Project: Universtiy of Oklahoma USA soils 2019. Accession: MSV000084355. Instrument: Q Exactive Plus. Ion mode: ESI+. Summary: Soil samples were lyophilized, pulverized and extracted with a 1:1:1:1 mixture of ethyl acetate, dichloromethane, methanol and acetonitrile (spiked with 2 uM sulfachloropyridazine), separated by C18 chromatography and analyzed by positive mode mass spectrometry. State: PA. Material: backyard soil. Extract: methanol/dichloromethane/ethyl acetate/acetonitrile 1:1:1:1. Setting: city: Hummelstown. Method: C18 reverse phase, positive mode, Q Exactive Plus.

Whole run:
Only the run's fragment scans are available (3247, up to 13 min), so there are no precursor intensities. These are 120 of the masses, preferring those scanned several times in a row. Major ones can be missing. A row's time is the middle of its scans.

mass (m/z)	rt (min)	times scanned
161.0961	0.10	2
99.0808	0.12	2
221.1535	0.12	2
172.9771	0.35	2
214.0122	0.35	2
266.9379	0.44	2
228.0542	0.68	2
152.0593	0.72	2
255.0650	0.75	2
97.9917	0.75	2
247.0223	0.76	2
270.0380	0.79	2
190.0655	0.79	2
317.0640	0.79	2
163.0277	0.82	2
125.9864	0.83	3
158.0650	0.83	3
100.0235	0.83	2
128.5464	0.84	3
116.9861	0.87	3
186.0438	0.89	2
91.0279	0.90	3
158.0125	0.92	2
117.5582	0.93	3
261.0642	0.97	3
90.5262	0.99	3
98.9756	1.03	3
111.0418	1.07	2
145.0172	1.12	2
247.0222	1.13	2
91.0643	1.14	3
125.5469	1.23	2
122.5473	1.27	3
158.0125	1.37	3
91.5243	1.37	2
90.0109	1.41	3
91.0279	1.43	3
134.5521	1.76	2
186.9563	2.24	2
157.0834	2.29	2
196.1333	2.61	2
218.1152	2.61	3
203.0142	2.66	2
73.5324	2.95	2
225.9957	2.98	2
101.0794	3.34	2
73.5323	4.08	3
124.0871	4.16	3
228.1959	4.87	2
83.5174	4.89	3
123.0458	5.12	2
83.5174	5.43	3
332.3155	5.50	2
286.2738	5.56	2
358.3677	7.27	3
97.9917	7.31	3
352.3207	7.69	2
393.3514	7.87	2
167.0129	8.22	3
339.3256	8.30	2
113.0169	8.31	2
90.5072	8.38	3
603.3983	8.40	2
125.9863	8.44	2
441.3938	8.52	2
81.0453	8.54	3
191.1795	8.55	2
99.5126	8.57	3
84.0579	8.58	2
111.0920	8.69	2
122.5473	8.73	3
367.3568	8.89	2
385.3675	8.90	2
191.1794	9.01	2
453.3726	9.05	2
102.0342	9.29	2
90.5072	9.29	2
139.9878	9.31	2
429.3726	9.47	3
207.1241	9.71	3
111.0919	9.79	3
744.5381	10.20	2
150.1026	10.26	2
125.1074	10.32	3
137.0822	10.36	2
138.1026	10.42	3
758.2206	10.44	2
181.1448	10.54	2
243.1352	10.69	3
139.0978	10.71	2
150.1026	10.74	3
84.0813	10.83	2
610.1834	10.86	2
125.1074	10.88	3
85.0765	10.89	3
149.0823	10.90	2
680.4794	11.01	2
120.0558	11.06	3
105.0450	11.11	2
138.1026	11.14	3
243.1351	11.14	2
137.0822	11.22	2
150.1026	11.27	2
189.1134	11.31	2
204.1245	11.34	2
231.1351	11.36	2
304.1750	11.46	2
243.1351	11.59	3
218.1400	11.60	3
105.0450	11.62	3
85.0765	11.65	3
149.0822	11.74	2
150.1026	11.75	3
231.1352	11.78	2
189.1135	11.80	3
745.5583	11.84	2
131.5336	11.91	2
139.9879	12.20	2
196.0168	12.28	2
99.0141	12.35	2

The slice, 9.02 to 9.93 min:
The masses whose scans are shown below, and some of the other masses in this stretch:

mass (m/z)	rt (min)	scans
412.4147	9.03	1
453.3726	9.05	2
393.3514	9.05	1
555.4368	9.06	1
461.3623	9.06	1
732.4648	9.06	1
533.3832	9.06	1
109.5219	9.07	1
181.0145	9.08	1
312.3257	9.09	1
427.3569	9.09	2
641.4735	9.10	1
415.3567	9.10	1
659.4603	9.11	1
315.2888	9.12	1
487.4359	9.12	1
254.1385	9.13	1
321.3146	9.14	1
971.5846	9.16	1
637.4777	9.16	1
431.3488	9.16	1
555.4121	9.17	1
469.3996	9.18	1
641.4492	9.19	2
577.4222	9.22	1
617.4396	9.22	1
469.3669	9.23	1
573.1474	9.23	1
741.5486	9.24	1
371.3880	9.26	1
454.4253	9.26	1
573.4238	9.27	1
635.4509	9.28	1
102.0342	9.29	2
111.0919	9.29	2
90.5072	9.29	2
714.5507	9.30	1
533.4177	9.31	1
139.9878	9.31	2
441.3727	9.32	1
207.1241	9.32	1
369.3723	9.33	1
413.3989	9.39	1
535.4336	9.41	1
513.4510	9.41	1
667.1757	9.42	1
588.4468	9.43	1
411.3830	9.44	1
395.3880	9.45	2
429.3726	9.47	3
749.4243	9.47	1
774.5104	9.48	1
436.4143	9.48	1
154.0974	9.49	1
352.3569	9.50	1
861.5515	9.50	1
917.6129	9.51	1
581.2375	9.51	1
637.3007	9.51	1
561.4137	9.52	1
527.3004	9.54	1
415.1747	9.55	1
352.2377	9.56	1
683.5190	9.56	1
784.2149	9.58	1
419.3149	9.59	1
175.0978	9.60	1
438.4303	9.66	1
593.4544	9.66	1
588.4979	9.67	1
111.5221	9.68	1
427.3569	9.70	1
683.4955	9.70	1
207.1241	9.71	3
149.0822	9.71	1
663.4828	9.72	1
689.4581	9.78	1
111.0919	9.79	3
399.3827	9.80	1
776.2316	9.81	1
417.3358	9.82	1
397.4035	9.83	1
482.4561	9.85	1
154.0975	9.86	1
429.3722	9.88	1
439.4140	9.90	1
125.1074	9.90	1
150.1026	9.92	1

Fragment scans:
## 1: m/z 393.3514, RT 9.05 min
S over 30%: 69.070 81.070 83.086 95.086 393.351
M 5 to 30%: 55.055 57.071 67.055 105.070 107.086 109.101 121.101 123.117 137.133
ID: Best ion formula, uncertain: C29H45+.
Annotated peaks:
  55.055 C4H7+
  57.071 C4H9+
  67.055 C5H7+
  69.070 C5H9+
  81.070 C6H9+
  83.086 C6H11+
  95.086 C7H11+
  105.070 C8H9+
  107.086 C8H11+
  109.101 C8H13+
  121.101 C9H13+
  123.117 C9H15+
  137.133 C10H17+
  393.351 precursor

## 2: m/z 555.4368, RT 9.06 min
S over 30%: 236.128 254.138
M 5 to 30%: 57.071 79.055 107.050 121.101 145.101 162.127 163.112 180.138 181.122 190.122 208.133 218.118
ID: Best ion formula, uncertain: C31H59N2O6+.
Annotated peaks:
  57.071 C4H9+
  79.055 C6H7+
  107.050 C7H7O+
  121.101 C9H13+
  145.101 C11H13+
  162.127 C11H16N+
  163.112 C11H15O+
  180.138 C11H18NO+
  181.122 C11H17O2+
  190.122 C12H16NO+
  208.133 C12H18NO2+
  218.118 C13H16NO2+
  236.128 C13H18NO3+
  254.138 C13H20NO4+

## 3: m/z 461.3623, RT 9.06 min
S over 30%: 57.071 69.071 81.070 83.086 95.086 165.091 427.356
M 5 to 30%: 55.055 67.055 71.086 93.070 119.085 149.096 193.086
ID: Composition C29H49O4+; not identified further.
Annotated peaks:
  55.055 C4H7+
  57.071 C4H9+
  67.055 C5H7+
  69.071 C5H9+
  71.086 C5H11+
  81.070 C6H9+
  83.086 C6H11+
  93.070 C7H9+
  95.086 C7H11+
  119.085 C9H11+
  149.096 C10H13O+
  165.091 C10H13O2+
  193.086 C11H13O3+

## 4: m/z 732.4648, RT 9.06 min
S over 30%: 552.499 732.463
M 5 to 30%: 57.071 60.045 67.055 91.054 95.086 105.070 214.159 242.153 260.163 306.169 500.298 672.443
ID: Fragments with one fitting formula: 105.070 C8H9+, 95.086 C7H11+, 91.054 C7H7+, 67.055 C5H7+, 60.045 C2H6NO+, 57.071 C4H9+. Possible markers: 91.054 (benzyl or tropylium).

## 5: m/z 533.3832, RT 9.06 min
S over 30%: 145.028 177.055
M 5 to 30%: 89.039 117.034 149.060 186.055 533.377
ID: [M+H]+ of C32H52O6; probably COc1cc(C=CC(=O)OCCCCCCCCCCCCCCCCCCCCCC(=O)O)ccc1O or a near isomer. Class: Cinnamic acids and derivatives.
Annotated peaks:
  89.039 C7H5+
  117.034 C8H5O+
  145.028 C9H5O2+
  149.060 C9H9O2+
  177.055 C10H9O3+

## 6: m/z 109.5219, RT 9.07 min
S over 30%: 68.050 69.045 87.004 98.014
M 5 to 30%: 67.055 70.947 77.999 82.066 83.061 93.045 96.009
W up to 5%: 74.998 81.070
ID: Not annotated.

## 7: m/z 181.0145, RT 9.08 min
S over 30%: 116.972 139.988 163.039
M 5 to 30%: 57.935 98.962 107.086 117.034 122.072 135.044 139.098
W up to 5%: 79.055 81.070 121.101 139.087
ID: Reads as inorganic or metal-containing ion. A better scan would help confirm this.

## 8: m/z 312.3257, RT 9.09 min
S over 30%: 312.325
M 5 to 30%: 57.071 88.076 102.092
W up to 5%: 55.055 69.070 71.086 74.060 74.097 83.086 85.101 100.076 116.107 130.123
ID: Tentatively Icosanamide, CCCCCCCCCCCCCCCCCCCC(N)=O or a related isomer (C20H41NO, [M+H]+).
Annotated peaks:
  55.055 C4H7+
  57.071 C4H9+
  69.070 C5H9+
  71.086 C5H11+
  74.060 C3H8NO+
  74.097 C4H12N+
  83.086 C6H11+
  85.101 C6H13+
  88.076 C4H10NO+
  100.076 C5H10NO+
  102.092 C5H12NO+
  116.107 C6H14NO+
  130.123 C7H16NO+
  312.325 precursor
Possible structures for C20H41NO [M+H]+ (probability):
  Icosanamide, CCCCCCCCCCCCCCCCCCCC(N)=O (35%)
  not listed (65%)

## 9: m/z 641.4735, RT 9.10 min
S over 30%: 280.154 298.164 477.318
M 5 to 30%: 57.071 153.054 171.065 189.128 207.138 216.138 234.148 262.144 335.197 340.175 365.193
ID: Best ion formula, uncertain: C35H65N2O8+. Another ion of the same compound would help confirm this.
Annotated peaks:
  57.071 C4H9+
  153.054 C8H9O3+
  171.065 C8H11O4+
  189.128 C13H17O+
  207.138 C13H19O2+
  216.138 C14H18NO+
  234.148 C14H20NO2+
  262.144 C15H20NO3+
  280.154 C15H22NO4+
  335.197 C18H27N2O4+
  340.175 C17H26NO6+
  365.193 C15H29N2O8+
  477.318 C23H45N2O8+

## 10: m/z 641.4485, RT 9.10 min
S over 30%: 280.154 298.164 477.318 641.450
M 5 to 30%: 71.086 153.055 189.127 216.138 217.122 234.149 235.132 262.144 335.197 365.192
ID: Fragments with one fitting formula: 153.055 C8H9O3+, 71.086 C5H11+.

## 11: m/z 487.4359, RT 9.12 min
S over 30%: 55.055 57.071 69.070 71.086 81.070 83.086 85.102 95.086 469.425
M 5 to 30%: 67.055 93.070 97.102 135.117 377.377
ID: Tentatively the lipid MG 26:0;O (C29H58O5, [M+H]+).
Annotated peaks:
  55.055 C4H7+
  57.071 C4H9+
  67.055 C5H7+
  69.070 C5H9+
  71.086 C5H11+
  81.070 C6H9+
  83.086 C6H11+
  85.102 C6H13+
  93.070 C7H9+
  95.086 C7H11+
  97.102 C7H13+
  135.117 C10H15+
  377.377 C26H49O+
  469.425 C29H57O4+ loss of H2O

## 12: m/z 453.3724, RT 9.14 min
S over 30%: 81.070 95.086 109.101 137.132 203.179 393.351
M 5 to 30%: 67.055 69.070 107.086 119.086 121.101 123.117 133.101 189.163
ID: Composition C31H49O2+; not identified further.
Annotated peaks:
  67.055 C5H7+
  69.070 C5H9+
  81.070 C6H9+
  95.086 C7H11+
  107.086 C8H11+
  109.101 C8H13+
  119.086 C9H11+
  121.101 C9H13+
  123.117 C9H15+
  133.101 C10H13+
  137.132 C10H17+
  189.163 C14H21+
  203.179 C15H23+
  393.351 C29H45+ loss of C2H4O2

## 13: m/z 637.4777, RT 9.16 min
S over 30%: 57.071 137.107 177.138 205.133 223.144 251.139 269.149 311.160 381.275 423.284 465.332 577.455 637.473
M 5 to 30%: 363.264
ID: Fragments with one fitting formula: 137.107 C8H13N2+, 57.071 C4H9+.

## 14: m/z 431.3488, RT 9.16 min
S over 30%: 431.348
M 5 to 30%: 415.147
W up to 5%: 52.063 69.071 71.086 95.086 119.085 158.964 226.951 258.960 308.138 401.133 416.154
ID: Composition C26H48NaO3+; not identified further. Another ion of the same compound would help confirm this.

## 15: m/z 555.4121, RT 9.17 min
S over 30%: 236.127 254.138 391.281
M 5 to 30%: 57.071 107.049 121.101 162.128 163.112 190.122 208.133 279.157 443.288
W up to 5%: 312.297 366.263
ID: Candidate ion formulas, none certain: C29H55N4O6+ 0.12. Fragments with one fitting formula: 163.112 C11H15O+, 162.128 C11H16N+, 121.101 C9H13+, 107.049 C7H7O+, 57.071 C4H9+.

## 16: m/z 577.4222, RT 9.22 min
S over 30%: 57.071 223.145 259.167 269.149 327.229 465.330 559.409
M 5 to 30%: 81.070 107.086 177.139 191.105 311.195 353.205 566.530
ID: Fragments with one fitting formula: 107.086 C8H11+, 81.070 C6H9+, 57.071 C4H9+.

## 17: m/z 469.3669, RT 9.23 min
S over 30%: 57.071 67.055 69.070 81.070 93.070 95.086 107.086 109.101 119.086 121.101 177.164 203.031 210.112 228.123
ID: Likely formula C31H48O3 ([M+H]+, ion C31H49O3+).
Annotated peaks:
  57.071 C4H9+
  67.055 C5H7+
  69.070 C5H9+
  81.070 C6H9+
  93.070 C7H9+
  95.086 C7H11+
  107.086 C8H11+
  109.101 C8H13+
  119.086 C9H11+
  121.101 C9H13+
  177.164 C13H21+

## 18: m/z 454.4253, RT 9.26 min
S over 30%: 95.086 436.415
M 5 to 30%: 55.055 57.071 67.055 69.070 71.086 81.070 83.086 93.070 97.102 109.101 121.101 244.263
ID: Likely formula C28H55NO3 ([M+H]+, ion C28H56NO3+). Class: Fatty Acyls.
Annotated peaks:
  55.055 C4H7+
  57.071 C4H9+
  67.055 C5H7+
  69.070 C5H9+
  71.086 C5H11+
  81.070 C6H9+
  83.086 C6H11+
  93.070 C7H9+
  95.086 C7H11+
  97.102 C7H13+
  109.101 C8H13+
  121.101 C9H13+
  436.415 C28H54NO2+ loss of H2O

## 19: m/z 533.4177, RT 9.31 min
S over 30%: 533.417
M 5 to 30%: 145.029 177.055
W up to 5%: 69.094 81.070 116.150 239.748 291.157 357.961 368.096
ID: Candidate ion formulas, none certain: C31H58NaO5+ 0.13. Fragments with one fitting formula: 81.070 C6H9+.

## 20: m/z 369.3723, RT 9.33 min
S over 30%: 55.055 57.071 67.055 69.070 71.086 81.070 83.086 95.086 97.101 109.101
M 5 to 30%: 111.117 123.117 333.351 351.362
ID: Level 3: related to FA 22:1, with +C2H6 (+30.0470 Da). Likely C24H48O2, observed as [M+H]+.
Annotated peaks:
  55.055 C4H7+
  57.071 C4H9+
  67.055 C5H7+
  69.070 C5H9+
  71.086 C5H11+
  81.070 C6H9+
  83.086 C6H11+
  95.086 C7H11+
  97.101 C7H13+
  109.101 C8H13+
  111.117 C8H15+
  123.117 C9H15+
  333.351 C24H45+ loss of 2 H2O
  351.362 C24H47O+ loss of H2O

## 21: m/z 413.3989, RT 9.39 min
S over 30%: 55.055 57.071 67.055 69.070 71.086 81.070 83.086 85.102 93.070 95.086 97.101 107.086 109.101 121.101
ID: Likely formula C26H52O3 ([M+H]+, ion C26H53O3+).
Annotated peaks:
  55.055 C4H7+
  57.071 C4H9+
  67.055 C5H7+
  69.070 C5H9+
  71.086 C5H11+
  81.070 C6H9+
  83.086 C6H11+
  85.102 C6H13+
  93.070 C7H9+
  95.086 C7H11+
  97.101 C7H13+
  107.086 C8H11+
  109.101 C8H13+
  121.101 C9H13+
Possible structures for C26H52O3 [M+H]+ (probability):
  6-hydroxyhexacosanoic acid, CCCCCCCCCCCCCCCCCCCCC(O)CCCCC(=O)O (7%)
  7-hydroxyhexacosanoic acid, CCCCCCCCCCCCCCCCCCCC(O)CCCCCC(=O)O (5%)
  not listed (88%)

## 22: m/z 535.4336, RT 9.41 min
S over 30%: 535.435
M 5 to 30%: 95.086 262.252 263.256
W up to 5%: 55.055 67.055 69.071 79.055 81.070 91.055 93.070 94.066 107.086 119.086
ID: Fragments with one fitting formula: 119.086 C9H11+, 107.086 C8H11+, 95.086 C7H11+, 94.066 C6H8N+, 93.070 C7H9+, 91.055 C7H7+, 81.070 C6H9+, 79.055 C6H7+, 69.071 C5H9+.

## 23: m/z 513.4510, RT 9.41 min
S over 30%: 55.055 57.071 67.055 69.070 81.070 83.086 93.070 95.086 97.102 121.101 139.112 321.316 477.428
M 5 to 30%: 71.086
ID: C31H61O5+ fits the precursor's mass; [M+H]+ of C31H60O5. Structure not assigned.
Annotated peaks:
  55.055 C4H7+
  57.071 C4H9+
  67.055 C5H7+
  69.070 C5H9+
  71.086 C5H11+
  81.070 C6H9+
  83.086 C6H11+
  93.070 C7H9+
  95.086 C7H11+
  97.102 C7H13+
  121.101 C9H13+
  139.112 C9H15O+
  321.316 C22H41O+

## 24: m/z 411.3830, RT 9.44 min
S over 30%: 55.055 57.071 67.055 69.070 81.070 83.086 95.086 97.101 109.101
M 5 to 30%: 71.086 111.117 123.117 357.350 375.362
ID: Composition C26H51O3+; not identified further.
Annotated peaks:
  55.055 C4H7+
  57.071 C4H9+
  67.055 C5H7+
  69.070 C5H9+
  71.086 C5H11+
  81.070 C6H9+
  83.086 C6H11+
  95.086 C7H11+
  97.101 C7H13+
  109.101 C8H13+
  111.117 C8H15+
  123.117 C9H15+
  375.362 C26H47O+ loss of 2 H2O

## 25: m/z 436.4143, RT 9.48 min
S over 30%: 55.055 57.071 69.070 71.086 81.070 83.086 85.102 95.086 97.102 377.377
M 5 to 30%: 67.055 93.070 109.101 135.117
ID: Best ion formula, uncertain: C28H54NO2+.
Annotated peaks:
  55.055 C4H7+
  57.071 C4H9+
  67.055 C5H7+
  69.070 C5H9+
  71.086 C5H11+
  81.070 C6H9+
  83.086 C6H11+
  85.102 C6H13+
  93.070 C7H9+
  95.086 C7H11+
  97.102 C7H13+
  109.101 C8H13+
  135.117 C10H15+

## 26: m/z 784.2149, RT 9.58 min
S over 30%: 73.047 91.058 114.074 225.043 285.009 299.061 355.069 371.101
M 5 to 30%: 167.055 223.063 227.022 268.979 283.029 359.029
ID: Reads as siloxane background ion.

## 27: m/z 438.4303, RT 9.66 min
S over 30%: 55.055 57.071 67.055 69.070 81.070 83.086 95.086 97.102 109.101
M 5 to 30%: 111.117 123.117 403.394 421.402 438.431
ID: Composition C28H56NO2+; not identified further.
Annotated peaks:
  55.055 C4H7+
  57.071 C4H9+
  67.055 C5H7+
  69.070 C5H9+
  81.070 C6H9+
  83.086 C6H11+
  95.086 C7H11+
  97.102 C7H13+
  109.101 C8H13+
  111.117 C8H15+
  123.117 C9H15+
  403.394 C28H51O+ loss of H2O + NH3
  438.431 precursor

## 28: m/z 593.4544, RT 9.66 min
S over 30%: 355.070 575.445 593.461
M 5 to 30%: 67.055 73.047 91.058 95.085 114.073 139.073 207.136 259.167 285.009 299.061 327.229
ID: Neutral losses: H2O to 575.445. Fragments with one fitting formula: 95.085 C7H11+, 67.055 C5H7+.

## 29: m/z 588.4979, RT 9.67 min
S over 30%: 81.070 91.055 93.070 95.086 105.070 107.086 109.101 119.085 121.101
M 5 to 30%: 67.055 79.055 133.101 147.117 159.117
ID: Best ion formula, uncertain: C37H66NO4+.
Annotated peaks:
  67.055 C5H7+
  79.055 C6H7+
  81.070 C6H9+
  91.055 C7H7+
  93.070 C7H9+
  95.086 C7H11+
  105.070 C8H9+
  107.086 C8H11+
  109.101 C8H13+
  119.085 C9H11+
  121.101 C9H13+
  133.101 C10H13+
  147.117 C11H15+
  159.117 C12H15+

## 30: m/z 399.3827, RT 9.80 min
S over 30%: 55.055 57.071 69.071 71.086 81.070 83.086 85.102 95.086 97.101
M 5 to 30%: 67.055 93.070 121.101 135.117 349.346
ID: Likely formula C25H50O3 ([M+H]+, ion C25H51O3+). Class: Fatty Acyls.
Annotated peaks:
  55.055 C4H7+
  57.071 C4H9+
  67.055 C5H7+
  69.071 C5H9+
  71.086 C5H11+
  81.070 C6H9+
  83.086 C6H11+
  85.102 C6H13+
  93.070 C7H9+
  95.086 C7H11+
  97.101 C7H13+
  121.101 C9H13+
  135.117 C10H15+
  349.346 C24H45O+
Possible structures for C25H50O3 [M+H]+ (probability):
  methyl 16-hydroxytetracosanoate, CCCCCCCCC(O)CCCCCCCCCCCCCCC(=O)OC (5%)
  methyl 13-hydroxytetracosanoate, CCCCCCCCCCCC(O)CCCCCCCCCCCC(=O)OC (4%)
  methyl 15-hydroxytetracosanoate, CCCCCCCCCC(O)CCCCCCCCCCCCCC(=O)OC (3%)
  methyl 10-hydroxytetracosanoate, CCCCCCCCCCCCCCC(O)CCCCCCCCC(=O)OC (3%)
  not listed (85%)

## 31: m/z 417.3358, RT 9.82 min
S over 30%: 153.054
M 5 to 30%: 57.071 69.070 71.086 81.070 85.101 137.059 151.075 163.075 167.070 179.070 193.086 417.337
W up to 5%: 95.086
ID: Composition C27H45O3+; not identified further.
Annotated peaks:
  57.071 C4H9+
  69.070 C5H9+
  71.086 C5H11+
  81.070 C6H9+
  85.101 C6H13+
  95.086 C7H11+
  137.059 C8H9O2+
  151.075 C9H11O2+
  153.054 C8H9O3+
  163.075 C10H11O2+
  167.070 C9H11O3+
  179.070 C10H11O3+
  193.086 C11H13O3+
  417.337 precursor

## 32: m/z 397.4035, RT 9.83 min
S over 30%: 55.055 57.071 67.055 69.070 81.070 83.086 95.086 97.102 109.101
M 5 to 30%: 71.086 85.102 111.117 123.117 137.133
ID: Composition C26H53O2+; not identified further. Class: Fatty Acyls.
Annotated peaks:
  55.055 C4H7+
  57.071 C4H9+
  67.055 C5H7+
  69.070 C5H9+
  71.086 C5H11+
  81.070 C6H9+
  83.086 C6H11+
  85.102 C6H13+
  95.086 C7H11+
  97.102 C7H13+
  109.101 C8H13+
  111.117 C8H15+
  123.117 C9H15+
  137.133 C10H17+

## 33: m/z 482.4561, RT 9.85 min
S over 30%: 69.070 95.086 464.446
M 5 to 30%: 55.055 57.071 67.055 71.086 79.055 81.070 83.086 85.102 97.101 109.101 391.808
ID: Likely formula C30H59NO3 ([M+H]+, ion C30H60NO3+).
Annotated peaks:
  55.055 C4H7+
  57.071 C4H9+
  67.055 C5H7+
  69.070 C5H9+
  71.086 C5H11+
  79.055 C6H7+
  81.070 C6H9+
  83.086 C6H11+
  85.102 C6H13+
  95.086 C7H11+
  97.101 C7H13+
  109.101 C8H13+
  464.446 C30H58NO2+ loss of H2O

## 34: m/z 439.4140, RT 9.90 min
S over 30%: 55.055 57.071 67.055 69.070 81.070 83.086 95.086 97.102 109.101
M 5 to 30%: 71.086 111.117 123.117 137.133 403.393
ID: Likely formula C28H54O3 ([M+H]+, ion C28H55O3+). Class: Fatty Acyls.
Annotated peaks:
  55.055 C4H7+
  57.071 C4H9+
  67.055 C5H7+
  69.070 C5H9+
  71.086 C5H11+
  81.070 C6H9+
  83.086 C6H11+
  95.086 C7H11+
  97.102 C7H13+
  109.101 C8H13+
  111.117 C8H15+
  123.117 C9H15+
  137.133 C10H17+
  403.393 C28H51O+ loss of 2 H2O

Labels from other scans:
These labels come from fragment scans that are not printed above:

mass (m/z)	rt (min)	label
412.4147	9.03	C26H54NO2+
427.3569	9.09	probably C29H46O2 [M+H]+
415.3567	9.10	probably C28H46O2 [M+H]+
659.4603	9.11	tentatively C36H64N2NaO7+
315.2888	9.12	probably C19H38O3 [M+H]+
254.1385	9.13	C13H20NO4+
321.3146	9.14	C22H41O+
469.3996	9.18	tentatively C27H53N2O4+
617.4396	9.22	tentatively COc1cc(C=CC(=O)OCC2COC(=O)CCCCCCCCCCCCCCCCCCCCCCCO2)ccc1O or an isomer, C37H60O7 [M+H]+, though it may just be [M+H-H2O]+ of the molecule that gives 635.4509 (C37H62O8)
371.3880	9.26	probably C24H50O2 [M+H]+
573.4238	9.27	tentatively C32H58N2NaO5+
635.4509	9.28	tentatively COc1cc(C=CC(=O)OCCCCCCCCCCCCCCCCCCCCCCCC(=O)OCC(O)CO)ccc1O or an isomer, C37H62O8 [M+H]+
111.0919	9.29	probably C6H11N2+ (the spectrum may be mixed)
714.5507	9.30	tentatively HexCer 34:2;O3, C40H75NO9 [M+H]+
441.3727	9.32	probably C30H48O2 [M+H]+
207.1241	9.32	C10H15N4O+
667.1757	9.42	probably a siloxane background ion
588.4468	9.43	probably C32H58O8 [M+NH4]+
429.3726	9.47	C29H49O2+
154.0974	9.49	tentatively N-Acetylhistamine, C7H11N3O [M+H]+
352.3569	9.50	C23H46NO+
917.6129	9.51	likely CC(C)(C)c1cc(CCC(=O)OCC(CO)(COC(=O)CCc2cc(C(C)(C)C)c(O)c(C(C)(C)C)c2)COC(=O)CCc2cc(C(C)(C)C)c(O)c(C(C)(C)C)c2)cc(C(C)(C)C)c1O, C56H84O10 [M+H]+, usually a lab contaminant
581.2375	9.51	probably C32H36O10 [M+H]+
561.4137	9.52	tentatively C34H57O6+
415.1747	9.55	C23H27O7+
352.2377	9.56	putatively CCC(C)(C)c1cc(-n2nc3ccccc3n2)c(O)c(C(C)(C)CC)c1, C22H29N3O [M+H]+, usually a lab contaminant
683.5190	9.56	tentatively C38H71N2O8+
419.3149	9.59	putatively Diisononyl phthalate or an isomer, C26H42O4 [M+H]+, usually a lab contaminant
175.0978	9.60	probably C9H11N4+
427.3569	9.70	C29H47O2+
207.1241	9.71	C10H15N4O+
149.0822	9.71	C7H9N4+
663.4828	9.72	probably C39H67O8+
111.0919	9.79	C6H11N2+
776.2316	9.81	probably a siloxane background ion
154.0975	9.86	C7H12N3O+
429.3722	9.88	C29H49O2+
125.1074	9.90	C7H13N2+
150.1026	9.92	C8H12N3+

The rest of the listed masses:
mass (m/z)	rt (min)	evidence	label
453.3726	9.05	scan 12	C31H49O2+
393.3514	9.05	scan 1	tentatively C29H45+
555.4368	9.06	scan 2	tentatively C31H59N2O6+
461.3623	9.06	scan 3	C29H49O4+
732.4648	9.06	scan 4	not assigned
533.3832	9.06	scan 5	likely COc1cc(C=CC(=O)OCCCCCCCCCCCCCCCCCCCCCC(=O)O)ccc1O or an isomer, C32H52O6 [M+H]+
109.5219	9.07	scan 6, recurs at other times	not assigned (perhaps background, or a peak's tail)
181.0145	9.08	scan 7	probably an inorganic or metal-containing ion
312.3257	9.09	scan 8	tentatively Icosanamide or an isomer, C20H41NO [M+H]+
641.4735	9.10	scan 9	tentatively C35H65N2O8+
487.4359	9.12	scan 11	tentatively MG 26:0;O, C29H58O5 [M+H]+
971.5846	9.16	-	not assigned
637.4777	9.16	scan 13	not assigned
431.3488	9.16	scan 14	probably C26H48NaO3+
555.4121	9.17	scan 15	not assigned
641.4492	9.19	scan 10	not assigned
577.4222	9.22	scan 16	not assigned
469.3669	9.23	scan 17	probably C31H48O3 [M+H]+
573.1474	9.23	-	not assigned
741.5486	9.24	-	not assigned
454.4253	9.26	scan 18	probably C28H55NO3 [M+H]+
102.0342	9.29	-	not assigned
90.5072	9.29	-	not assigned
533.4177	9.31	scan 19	not assigned
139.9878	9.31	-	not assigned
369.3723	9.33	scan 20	probably C24H48O2 [M+H]+
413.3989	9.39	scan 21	probably C26H52O3 [M+H]+
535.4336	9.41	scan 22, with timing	probably [M+Na]+ of the molecule that gives 513.4510 (C31H60O5)
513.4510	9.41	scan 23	probably C31H60O5 [M+H]+
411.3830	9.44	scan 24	C26H51O3+
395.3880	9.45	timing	probably [M+H-H2O]+ of the molecule that gives 413.3989 (C26H52O3)
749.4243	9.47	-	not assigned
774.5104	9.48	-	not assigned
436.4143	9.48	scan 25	tentatively C28H54NO2+
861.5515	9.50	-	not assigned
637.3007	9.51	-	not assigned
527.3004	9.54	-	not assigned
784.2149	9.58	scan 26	probably a siloxane background ion
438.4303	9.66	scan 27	C28H56NO2+
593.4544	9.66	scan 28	not assigned
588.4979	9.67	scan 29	tentatively C37H66NO4+
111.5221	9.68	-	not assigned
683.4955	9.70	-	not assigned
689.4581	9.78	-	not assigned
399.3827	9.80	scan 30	probably C25H50O3 [M+H]+
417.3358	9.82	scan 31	C27H45O3+
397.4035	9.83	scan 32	C26H53O2+
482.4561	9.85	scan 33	probably C30H59NO3 [M+H]+
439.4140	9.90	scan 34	probably C28H54O3 [M+H]+

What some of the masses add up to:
- At 9.39 min, 2 masses probably come from one molecule, C26H52O3: 413.3989 [M+H]+ and 395.3880 [M+H-H2O]+.
- At 9.41 min, 2 masses probably come from one molecule, C31H60O5: 513.4510 [M+H]+ and 535.4336 [M+Na]+.